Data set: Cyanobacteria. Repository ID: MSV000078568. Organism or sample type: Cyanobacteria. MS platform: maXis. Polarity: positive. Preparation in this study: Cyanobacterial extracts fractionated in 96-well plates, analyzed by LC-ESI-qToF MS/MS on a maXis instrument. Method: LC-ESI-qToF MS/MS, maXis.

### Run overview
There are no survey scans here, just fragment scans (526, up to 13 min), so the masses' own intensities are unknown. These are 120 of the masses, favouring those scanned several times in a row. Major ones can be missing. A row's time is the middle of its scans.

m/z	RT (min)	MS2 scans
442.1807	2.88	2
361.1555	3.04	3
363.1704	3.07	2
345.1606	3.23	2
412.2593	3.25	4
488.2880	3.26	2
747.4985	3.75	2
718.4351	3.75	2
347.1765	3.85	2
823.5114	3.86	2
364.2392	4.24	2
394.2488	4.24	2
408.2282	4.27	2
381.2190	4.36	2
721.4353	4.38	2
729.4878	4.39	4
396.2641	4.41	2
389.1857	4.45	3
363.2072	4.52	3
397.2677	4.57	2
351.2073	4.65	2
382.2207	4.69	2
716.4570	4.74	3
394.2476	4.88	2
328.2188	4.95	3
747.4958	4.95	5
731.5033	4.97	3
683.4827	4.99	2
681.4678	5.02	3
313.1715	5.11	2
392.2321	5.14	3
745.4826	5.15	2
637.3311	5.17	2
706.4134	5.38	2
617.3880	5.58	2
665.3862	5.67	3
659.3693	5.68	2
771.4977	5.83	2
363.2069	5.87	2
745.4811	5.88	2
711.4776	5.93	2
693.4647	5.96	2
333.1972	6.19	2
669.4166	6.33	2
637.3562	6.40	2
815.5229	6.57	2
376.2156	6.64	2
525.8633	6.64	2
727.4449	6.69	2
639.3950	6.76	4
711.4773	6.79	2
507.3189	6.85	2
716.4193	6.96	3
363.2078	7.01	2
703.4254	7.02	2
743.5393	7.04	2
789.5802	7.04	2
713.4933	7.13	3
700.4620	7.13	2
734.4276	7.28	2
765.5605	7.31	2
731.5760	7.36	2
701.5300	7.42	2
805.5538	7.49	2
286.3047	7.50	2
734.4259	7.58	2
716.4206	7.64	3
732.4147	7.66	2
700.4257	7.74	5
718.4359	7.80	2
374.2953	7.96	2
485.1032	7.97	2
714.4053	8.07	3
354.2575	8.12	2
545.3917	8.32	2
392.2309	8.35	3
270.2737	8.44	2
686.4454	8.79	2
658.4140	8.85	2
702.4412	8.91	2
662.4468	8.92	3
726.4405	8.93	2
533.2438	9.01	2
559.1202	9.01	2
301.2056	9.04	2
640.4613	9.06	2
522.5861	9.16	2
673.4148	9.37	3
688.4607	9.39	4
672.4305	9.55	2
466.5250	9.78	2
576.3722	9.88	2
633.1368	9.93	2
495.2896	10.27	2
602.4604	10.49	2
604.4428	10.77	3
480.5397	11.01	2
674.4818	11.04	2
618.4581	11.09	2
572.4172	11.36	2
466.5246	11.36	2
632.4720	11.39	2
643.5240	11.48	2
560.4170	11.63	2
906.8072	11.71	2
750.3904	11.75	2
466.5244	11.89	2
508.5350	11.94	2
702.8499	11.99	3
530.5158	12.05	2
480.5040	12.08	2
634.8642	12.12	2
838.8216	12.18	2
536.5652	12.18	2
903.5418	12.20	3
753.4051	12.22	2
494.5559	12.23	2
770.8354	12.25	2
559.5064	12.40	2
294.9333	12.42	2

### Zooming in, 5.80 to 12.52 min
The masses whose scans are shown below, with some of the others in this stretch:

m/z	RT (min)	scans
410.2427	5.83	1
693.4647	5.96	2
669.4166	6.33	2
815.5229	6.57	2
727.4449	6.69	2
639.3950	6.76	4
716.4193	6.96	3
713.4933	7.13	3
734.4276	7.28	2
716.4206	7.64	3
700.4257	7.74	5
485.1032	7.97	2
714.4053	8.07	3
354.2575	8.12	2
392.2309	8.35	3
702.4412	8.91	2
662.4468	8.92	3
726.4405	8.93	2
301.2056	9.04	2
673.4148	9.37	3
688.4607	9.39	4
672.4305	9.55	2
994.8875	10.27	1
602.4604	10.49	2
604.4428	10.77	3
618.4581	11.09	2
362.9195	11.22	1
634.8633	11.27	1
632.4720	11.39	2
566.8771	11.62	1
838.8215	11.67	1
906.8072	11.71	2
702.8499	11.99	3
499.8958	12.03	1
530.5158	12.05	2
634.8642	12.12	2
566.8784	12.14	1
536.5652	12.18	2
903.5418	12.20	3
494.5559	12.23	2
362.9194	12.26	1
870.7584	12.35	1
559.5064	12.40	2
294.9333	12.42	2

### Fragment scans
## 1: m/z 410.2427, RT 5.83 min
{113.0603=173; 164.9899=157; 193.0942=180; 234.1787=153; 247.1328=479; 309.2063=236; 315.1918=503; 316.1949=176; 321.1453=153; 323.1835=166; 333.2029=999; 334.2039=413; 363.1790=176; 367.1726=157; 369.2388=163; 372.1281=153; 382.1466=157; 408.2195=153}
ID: Ion formula probably C23H37ClNO3+. A better scan would help confirm this.

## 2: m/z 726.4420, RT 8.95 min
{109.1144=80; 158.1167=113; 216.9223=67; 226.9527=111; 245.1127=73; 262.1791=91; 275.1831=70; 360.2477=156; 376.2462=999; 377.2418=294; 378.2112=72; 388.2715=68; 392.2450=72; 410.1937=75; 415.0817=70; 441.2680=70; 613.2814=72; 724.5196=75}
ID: Ion formula probably C38H64NO12+.
Peak formulas, by exact mass: m/z 441.2680 C20H41O10+; m/z 392.2450 C22H34NO5+; m/z 388.2715 C20H38NO6+; m/z 378.2112 C17H32NO8+; m/z 376.2462 C22H34NO4+; m/z 275.1831 C14H27O5+; m/z 262.1791 C16H24NO2+; m/z 158.1167 C8H16NO2+

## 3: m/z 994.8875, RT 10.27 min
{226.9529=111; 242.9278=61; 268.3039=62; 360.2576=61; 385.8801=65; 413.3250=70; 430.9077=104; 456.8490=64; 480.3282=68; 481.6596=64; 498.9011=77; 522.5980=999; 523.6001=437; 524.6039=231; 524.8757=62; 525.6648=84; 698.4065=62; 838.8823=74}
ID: Ion formula probably C64H116NO6+. A better scan would help confirm this. Some main peaks are unassigned, so the spectrum may be mixed.

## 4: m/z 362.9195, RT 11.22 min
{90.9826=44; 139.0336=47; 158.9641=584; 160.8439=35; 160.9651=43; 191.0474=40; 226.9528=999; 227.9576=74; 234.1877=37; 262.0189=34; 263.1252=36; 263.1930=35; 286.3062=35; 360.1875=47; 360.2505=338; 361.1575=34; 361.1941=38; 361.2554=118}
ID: Reads as inorganic or metal-containing ion.

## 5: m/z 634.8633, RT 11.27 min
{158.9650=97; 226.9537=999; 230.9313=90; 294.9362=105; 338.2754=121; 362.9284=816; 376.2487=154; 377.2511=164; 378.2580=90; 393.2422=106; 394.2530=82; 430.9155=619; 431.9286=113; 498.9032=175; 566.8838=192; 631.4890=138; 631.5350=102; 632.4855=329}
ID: Reads as inorganic or metal-containing ion. A better scan would help confirm this.

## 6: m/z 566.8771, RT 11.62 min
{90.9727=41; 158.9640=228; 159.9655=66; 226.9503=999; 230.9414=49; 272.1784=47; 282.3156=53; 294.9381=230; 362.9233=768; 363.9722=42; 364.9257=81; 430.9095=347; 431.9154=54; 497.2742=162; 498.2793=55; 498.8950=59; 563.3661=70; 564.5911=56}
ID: Reads as inorganic or metal-containing ion.

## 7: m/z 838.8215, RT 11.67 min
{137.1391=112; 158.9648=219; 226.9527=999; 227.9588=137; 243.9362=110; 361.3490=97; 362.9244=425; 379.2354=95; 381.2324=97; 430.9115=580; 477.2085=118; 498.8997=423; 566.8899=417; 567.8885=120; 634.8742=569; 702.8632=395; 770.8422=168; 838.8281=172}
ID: Probably not a sample metabolite as such: salt cluster ion, C9H11N2O25Na11K+. A better scan would help confirm this.

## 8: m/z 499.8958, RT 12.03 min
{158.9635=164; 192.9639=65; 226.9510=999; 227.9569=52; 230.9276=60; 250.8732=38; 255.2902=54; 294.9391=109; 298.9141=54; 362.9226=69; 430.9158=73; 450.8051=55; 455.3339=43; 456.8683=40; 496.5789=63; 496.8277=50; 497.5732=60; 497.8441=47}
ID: Reads as inorganic or metal-containing ion.

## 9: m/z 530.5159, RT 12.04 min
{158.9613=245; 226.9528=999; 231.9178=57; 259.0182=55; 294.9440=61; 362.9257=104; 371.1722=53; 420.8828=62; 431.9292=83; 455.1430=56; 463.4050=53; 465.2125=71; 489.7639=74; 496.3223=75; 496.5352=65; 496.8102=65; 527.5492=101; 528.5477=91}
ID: Ion formula probably C32H68NO4+. This ion alone may not settle the call.

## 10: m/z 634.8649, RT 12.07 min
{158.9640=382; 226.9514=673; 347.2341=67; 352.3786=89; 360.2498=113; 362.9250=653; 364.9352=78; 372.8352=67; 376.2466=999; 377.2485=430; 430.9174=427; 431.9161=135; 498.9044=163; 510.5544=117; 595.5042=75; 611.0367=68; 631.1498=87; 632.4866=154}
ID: Reads as inorganic or metal-containing ion. A better scan would help confirm this.

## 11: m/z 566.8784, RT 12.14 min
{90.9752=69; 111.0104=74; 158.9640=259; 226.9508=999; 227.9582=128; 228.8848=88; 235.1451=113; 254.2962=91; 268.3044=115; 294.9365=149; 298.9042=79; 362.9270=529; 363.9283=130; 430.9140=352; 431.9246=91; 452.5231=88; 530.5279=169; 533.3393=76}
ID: Reads as inorganic or metal-containing ion.

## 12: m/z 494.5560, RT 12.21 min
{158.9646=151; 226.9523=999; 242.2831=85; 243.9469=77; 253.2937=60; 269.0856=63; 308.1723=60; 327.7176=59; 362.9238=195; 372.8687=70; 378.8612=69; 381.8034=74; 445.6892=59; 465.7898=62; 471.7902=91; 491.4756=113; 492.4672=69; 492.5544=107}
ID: Reads as inorganic or metal-containing ion. A better scan would help confirm this.

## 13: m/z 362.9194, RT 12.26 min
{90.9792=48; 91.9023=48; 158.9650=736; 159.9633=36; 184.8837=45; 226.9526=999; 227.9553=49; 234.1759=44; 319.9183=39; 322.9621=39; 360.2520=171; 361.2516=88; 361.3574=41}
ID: Reads as inorganic or metal-containing ion.

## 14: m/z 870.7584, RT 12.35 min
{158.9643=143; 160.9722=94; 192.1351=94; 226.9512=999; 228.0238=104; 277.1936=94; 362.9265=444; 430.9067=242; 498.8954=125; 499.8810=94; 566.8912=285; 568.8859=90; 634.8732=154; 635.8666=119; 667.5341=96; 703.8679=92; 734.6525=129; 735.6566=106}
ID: Ion formula probably C55H100NO6+. Some main peaks are unassigned, so the spectrum may be mixed.

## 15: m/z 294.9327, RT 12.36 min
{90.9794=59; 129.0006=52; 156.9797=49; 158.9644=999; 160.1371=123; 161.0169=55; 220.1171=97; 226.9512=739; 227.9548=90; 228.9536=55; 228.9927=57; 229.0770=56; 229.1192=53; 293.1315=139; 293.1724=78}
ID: Reads as inorganic or metal-containing ion.

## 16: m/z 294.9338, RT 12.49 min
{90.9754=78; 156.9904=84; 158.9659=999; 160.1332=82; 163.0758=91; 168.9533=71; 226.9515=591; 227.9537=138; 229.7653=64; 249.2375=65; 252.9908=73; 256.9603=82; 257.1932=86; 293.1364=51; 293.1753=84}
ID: Reads as inorganic or metal-containing ion. A better scan would help confirm this.

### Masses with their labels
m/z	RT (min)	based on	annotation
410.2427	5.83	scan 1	tentatively C23H37ClNO3+
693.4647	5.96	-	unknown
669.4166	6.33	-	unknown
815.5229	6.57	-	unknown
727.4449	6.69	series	likely a PEG-type polymer or detergent, in a series 44.026 Da apart in neutral mass
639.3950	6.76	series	likely a PEG-type polymer or detergent, in a series 44.026 Da apart in neutral mass
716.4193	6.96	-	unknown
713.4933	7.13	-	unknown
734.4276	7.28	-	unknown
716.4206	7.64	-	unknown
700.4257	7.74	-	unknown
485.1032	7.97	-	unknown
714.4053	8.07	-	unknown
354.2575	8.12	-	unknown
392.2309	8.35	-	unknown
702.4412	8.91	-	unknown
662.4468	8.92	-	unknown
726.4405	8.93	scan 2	tentatively C38H64NO12+
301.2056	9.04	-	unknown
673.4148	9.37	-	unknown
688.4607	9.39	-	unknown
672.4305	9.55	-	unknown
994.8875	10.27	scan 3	tentatively C64H116NO6+ (the spectrum may be mixed)
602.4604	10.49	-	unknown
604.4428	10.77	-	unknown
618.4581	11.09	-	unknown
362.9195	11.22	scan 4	probably an inorganic or metal-containing ion
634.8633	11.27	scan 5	probably an inorganic or metal-containing ion
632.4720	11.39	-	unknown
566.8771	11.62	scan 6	probably an inorganic or metal-containing ion
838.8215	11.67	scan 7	probably a salt cluster ion
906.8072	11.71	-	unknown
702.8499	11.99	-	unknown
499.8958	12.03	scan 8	probably an inorganic or metal-containing ion
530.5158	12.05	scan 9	tentatively C32H68NO4+
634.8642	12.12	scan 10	probably an inorganic or metal-containing ion
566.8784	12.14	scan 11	probably an inorganic or metal-containing ion
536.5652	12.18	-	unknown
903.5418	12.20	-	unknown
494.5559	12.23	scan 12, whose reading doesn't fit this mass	unknown
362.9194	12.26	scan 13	probably an inorganic or metal-containing ion
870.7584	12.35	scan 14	tentatively C55H100NO6+ (the spectrum may be mixed)
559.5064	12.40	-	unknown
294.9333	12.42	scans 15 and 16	probably an inorganic or metal-containing ion